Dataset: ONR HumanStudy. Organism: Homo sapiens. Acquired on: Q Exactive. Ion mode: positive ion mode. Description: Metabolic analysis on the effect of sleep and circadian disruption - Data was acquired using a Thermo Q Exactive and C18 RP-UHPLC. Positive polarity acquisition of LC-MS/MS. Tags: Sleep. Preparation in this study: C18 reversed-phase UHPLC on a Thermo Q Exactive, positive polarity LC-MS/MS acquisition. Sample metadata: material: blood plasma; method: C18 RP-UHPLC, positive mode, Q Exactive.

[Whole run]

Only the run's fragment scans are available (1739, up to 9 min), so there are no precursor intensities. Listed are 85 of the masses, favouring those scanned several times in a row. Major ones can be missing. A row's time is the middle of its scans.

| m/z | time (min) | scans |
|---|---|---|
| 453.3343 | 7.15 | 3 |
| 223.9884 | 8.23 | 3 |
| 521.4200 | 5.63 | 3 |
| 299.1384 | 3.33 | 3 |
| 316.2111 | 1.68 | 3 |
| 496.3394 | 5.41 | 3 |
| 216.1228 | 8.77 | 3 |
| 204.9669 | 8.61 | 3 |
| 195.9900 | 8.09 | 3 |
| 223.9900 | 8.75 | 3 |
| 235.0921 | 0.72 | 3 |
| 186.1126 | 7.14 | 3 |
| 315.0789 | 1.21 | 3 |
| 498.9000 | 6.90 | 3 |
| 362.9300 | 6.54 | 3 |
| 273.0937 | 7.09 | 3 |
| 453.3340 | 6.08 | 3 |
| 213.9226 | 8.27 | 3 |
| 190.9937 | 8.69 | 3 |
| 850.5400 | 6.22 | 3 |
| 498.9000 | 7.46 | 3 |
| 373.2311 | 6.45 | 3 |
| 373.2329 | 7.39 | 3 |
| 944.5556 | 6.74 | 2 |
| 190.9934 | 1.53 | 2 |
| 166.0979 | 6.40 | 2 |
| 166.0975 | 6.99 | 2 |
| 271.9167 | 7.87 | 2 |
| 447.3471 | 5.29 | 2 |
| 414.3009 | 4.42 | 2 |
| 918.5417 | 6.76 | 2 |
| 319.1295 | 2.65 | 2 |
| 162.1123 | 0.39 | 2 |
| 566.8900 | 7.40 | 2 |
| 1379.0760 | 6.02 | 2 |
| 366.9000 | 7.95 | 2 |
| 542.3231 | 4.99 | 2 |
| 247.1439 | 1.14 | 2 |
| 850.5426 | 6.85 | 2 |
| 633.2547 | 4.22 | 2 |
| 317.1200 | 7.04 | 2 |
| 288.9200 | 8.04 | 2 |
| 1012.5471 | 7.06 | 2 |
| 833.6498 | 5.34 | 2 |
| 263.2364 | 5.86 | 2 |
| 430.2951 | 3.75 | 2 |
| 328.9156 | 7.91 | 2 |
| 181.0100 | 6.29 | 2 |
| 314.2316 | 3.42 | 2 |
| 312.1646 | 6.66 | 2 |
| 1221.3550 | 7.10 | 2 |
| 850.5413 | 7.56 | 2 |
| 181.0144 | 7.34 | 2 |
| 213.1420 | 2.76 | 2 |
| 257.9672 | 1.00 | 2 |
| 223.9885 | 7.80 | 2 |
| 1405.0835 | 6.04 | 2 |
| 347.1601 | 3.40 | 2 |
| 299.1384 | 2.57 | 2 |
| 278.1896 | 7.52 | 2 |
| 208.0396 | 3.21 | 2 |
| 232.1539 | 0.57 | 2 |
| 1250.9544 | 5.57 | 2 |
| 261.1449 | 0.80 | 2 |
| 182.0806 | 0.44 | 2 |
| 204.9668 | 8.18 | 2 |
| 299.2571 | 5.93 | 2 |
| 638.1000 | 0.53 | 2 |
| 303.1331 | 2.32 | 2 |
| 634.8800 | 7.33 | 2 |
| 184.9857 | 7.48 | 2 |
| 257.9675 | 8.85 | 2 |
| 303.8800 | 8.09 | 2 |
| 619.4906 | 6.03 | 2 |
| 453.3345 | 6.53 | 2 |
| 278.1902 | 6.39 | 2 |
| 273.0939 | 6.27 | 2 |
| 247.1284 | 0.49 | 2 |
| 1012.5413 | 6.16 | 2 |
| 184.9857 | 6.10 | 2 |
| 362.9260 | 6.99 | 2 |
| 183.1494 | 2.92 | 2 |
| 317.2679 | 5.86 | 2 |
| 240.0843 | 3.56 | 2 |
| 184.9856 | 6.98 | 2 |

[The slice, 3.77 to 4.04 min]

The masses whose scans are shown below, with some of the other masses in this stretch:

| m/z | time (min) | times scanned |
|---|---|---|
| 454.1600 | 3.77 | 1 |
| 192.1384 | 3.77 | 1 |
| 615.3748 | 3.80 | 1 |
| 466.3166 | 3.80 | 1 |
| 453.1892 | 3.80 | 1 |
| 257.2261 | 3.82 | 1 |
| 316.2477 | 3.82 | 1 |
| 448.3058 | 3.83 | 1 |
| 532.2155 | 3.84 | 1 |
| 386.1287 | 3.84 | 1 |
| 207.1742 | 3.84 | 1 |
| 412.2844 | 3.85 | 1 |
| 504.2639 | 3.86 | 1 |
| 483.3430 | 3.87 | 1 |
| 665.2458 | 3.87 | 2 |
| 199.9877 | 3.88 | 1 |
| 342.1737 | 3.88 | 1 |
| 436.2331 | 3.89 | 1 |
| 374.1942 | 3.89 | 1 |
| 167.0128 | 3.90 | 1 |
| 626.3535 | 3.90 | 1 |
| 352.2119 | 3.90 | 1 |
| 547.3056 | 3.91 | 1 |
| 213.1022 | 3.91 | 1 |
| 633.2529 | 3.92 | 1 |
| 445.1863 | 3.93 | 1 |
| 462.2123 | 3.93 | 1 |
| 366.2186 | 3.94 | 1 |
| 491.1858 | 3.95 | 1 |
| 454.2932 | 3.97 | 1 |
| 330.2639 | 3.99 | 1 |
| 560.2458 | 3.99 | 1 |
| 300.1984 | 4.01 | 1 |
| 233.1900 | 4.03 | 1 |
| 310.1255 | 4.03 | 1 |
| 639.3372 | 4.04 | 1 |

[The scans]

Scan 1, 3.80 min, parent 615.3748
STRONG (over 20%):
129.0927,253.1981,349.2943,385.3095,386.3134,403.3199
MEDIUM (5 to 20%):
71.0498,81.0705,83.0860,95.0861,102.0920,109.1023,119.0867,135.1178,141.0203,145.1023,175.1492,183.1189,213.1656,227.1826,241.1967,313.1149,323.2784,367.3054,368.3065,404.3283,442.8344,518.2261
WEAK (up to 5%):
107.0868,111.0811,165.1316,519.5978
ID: Ion C32H55O11+, likely [M+H]+ of C32H54O11; structure open. This scan alone may not settle the call.
Peaks: m/z 71.0498 C4H7O+; m/z 81.0705 C6H9+; m/z 83.0860 C6H11+; m/z 95.0861 C7H11+; m/z 111.0811 C7H11O+; m/z 349.2943 C19H41O5+; m/z 385.3095 C26H41O2+; m/z 403.3199 C26H43O3+

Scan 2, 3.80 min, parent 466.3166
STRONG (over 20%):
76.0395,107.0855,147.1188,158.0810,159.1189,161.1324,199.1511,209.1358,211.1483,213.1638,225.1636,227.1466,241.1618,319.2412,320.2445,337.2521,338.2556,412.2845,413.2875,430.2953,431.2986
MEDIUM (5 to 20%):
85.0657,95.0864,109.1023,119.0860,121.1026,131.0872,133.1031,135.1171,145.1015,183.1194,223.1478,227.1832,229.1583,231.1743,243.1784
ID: [M+H]+ of C26H43NO6; best candidate, uncertain: glycohyocholic acid, CC(CCC(=O)NCC(=O)O)C1CCC2C3C(O)C(O)C4CC(O)CCC4(C)C3CCC12C.
Chance of each structure for C26H43NO6 [M+H]+: glycohyocholic acid, CC(CCC(=O)NCC(=O)O)C1CCC2C3C(O)C(O)C4CC(O)CCC4(C)C3CCC12C: 0.66; not listed: 0.34
Peaks: m/z 76.0395 C2H6NO2+; m/z 85.0657 C5H9O+; m/z 95.0864 C7H11+; m/z 107.0855 C8H11+; m/z 119.0860 C9H11+; m/z 135.1171 C10H15+; m/z 145.1015 C11H13+; m/z 158.0810 C7H12NO3+; m/z 161.1324 C12H17+; m/z 211.1483 C16H19+; m/z 213.1638 C16H21+; m/z 223.1478 C17H19+; m/z 225.1636 C17H21+; m/z 229.1583 C16H21O+; m/z 231.1743 C16H23O+; m/z 319.2412 C24H31+; m/z 337.2521 C24H33O+; m/z 412.2845 C26H38NO3+; m/z 430.2953 C26H40NO4+

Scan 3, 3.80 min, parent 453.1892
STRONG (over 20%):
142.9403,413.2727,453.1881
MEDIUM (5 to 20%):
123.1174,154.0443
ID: Ion formula probably C24H30NaO7+. Another ion of the same compound would help confirm this.

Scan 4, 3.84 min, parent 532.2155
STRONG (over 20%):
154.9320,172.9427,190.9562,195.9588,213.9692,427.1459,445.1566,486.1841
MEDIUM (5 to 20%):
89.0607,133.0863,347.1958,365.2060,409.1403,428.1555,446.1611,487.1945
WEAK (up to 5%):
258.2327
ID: Low-mass fragments fit 133.0863 C6H13O3+, 89.0607 C4H9O2+.

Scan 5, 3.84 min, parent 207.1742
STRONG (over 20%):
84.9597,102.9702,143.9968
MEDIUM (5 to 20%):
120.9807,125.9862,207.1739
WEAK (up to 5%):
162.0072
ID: Ion formula probably C14H23O+. This scan alone may not settle the call. Some main peaks are unassigned, so the spectrum may be mixed.

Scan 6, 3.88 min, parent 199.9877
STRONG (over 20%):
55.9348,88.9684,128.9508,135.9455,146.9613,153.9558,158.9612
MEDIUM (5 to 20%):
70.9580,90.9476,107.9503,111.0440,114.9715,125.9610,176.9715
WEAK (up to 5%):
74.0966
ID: Likely inorganic or metal-containing ion.

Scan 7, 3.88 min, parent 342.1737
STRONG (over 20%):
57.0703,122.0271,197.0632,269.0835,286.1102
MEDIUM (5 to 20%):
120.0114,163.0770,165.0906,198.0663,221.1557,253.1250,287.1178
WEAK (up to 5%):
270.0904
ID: Ion C17H28NO4S+, likely [M+H]+ of C17H27NO4S; structure open.
Chance of each structure for C17H27NO4S [M+H]+: CC(C)(C)c1cc(C(C)(C)C)c(SCC(N)C(=O)O)c(O)c1O: 0.09; CC(C)(C)c1cc(O)c(C(C)(C)C)c(SCC(N)C(=O)O)c1O (in silico): 0.03; not listed: 0.88
Peaks: m/z 57.0703 C4H9+; m/z 120.0114 C3H6NO2S+; m/z 122.0271 C3H8NO2S+; m/z 165.0906 C10H13O2+; m/z 197.0632 C10H13O2S+; m/z 221.1557 C11H25O2S+; m/z 253.1250 C14H21O2S+; m/z 269.0835 C13H17O4S+; m/z 286.1102 C13H20NO4S+

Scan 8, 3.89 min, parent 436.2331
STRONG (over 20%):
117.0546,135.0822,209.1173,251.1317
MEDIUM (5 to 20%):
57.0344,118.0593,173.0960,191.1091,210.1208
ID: Ion formula probably C23H34NO7+. Another ion of the same compound would help confirm this.
Peaks: m/z 57.0344 C3H5O+; m/z 117.0546 C5H9O3+; m/z 173.0960 C12H13O+; m/z 209.1173 C12H17O3+

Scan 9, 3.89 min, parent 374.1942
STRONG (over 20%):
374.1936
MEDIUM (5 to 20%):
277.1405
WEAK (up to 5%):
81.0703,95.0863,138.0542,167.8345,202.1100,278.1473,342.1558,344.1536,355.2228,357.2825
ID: Ion C19H29NNaO5+, likely [M+Na]+ of C19H29NO5; structure open.
Peaks: m/z 81.0703 C6H9+; m/z 95.0863 C7H11+; m/z 138.0542 C7H8NO2+; m/z 277.1405 C14H22NaO4+; m/z 374.1936 C19H29NNaO5+ (precursor)

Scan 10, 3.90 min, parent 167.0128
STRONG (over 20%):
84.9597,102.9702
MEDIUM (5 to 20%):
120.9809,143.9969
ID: Likely inorganic or metal-containing ion.

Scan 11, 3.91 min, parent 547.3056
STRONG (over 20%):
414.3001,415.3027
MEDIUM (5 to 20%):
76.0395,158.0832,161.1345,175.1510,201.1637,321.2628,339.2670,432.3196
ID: Ion C26H47N2O8S+, likely [M+NH4]+ of C26H43NO8S; structure open.

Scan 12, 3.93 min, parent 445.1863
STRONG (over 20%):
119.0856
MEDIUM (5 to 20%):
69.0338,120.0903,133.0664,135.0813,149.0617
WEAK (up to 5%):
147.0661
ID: Ion C24H29O8+, likely [M+H]+ of C24H28O8; structure open.
Peaks: m/z 69.0338 C4H5O+; m/z 119.0856 C9H11+; m/z 135.0813 C9H11O+; m/z 147.0661 C6H11O4+

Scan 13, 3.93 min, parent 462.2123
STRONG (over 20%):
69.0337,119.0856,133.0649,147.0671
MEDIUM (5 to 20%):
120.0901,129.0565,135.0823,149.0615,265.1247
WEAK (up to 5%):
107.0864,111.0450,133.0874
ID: Comes out with scan 12, and the two masses fit one molecule, C24H28O8, as [M+H]+ there and [M+NH4]+ here. The ion is then C24H32NO8+.
Peaks: m/z 69.0337 C4H5O+; m/z 107.0864 C8H11+; m/z 119.0856 C9H11+; m/z 133.0649 C9H9O+

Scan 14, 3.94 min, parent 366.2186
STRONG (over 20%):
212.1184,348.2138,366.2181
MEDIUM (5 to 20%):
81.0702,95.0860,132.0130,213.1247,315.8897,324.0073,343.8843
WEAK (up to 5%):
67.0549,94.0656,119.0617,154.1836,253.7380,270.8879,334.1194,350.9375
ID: Ion C22H28N3O2+, likely [M+H]+ of C22H27N3O2; structure open. This scan alone may not settle the call.
Chance of each structure for C22H27N3O2 [M+H]+: CC(=O)CCCCCCC(=O)NC(=Nc1ccccc1)Nc1ccccc1 (in silico): 0.11; not listed: 0.89
Peaks: m/z 67.0549 C5H7+; m/z 81.0702 C6H9+; m/z 94.0656 C6H8N+; m/z 95.0860 C7H11+; m/z 212.1184 C13H14N3+; m/z 366.2181 C22H28N3O2+ (precursor)

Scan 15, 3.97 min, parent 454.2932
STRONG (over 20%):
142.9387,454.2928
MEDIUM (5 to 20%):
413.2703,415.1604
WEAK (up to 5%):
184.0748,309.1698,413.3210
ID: The ion is C26H41NNaO4+. Another ion of the same compound would help confirm this.

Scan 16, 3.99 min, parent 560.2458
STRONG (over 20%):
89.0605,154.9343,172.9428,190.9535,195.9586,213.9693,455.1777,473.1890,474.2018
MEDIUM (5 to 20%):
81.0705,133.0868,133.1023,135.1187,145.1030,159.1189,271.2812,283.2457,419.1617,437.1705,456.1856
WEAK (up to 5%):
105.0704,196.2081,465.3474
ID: Low-mass fragments fit 133.0868 C6H13O3+, 89.0605 C4H9O2+, 81.0705 C6H9+. Commonly read as 89.0605 (polyethylene glycol unit), though other structures fit.

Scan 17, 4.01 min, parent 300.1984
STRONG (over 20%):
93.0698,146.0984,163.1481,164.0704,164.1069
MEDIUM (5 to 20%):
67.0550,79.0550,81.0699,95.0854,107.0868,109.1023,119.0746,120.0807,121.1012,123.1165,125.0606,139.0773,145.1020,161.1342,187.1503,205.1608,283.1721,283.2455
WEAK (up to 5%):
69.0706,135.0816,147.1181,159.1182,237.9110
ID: Ion formula probably C16H30NO2S+. This scan alone may not settle the call.
Peaks: m/z 67.0550 C5H7+; m/z 69.0706 C5H9+; m/z 79.0550 C6H7+; m/z 81.0699 C6H9+; m/z 93.0698 C7H9+; m/z 95.0854 C7H11+; m/z 120.0807 C8H10N+; m/z 121.1012 C9H13+; m/z 123.1165 C9H15+; m/z 125.0606 C7H9O2+; m/z 145.1020 C11H13+; m/z 163.1481 C12H19+; m/z 164.1069 C10H14NO+; m/z 187.1503 C11H23S+; m/z 205.1608 C11H25OS+; m/z 283.1721 C16H27O2S+

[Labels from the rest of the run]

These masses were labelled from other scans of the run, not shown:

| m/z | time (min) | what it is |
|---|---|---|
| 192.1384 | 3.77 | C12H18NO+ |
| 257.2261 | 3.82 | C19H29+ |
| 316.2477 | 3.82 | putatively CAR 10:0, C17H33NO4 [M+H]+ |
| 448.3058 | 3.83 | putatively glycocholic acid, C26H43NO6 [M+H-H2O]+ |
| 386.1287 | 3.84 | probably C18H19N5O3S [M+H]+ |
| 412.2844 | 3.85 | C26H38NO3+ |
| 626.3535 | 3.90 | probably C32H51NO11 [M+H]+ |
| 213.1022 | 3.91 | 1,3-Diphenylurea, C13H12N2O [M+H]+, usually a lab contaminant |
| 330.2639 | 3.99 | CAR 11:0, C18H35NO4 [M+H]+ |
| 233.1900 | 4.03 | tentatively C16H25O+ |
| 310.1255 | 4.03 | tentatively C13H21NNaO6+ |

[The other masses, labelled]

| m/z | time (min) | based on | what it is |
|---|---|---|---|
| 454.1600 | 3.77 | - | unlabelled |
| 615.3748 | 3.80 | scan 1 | probably C32H54O11 [M+H]+ |
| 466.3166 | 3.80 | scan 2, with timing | tentatively glycohyocholic acid, C26H43NO6 [M+H]+, though it may just be [M+H]+ of the molecule that gives 448.3058 (putatively glycocholic acid) |
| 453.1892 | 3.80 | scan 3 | tentatively C24H30NaO7+ |
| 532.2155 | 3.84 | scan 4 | unlabelled |
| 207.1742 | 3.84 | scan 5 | tentatively C14H23O+ (the spectrum may be mixed) |
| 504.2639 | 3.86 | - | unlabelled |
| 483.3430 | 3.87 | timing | probably [M+NH4]+ of the molecule that gives 448.3058 (putatively glycocholic acid) |
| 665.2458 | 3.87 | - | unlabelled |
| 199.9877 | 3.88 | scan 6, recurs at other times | probably an inorganic or metal-containing ion (perhaps background, or a peak's tail) |
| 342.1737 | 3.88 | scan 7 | probably C17H27NO4S [M+H]+ |
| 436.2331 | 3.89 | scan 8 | tentatively C23H34NO7+ |
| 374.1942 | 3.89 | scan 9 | probably C19H29NO5 [M+Na]+ |
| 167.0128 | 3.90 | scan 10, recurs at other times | probably an inorganic or metal-containing ion (perhaps background, or a peak's tail) |
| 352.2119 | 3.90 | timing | probably [M+H]+ of the molecule that gives 374.1942 (C19H29NO5) |
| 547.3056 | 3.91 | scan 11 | probably C26H43NO8S [M+NH4]+ |
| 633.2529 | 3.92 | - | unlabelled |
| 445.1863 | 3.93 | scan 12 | probably C24H28O8 [M+H]+ |
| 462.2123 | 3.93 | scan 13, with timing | probably [M+NH4]+ of the molecule that gives 445.1863 (C24H28O8) |
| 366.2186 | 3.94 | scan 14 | probably C22H27N3O2 [M+H]+ |
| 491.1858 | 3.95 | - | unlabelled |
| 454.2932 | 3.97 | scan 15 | probably C26H41NNaO4+ |
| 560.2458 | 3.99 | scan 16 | unlabelled |
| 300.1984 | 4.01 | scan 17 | tentatively C16H30NO2S+ |
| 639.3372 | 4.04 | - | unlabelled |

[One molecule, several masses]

- At 3.83 min, 2 masses probably come from one molecule, putatively glycocholic acid (C26H43NO6): 448.3058 [M+H-H2O]+ and 483.3430 [M+NH4]+.
- At 3.89 min, 2 masses probably come from one molecule, C19H29NO5: 374.1942 [M+Na]+ and 352.2119 [M+H]+.
- At 3.93 min, 2 masses probably come from one molecule, C24H28O8: 445.1863 [M+H]+ and 462.2123 [M+NH4]+.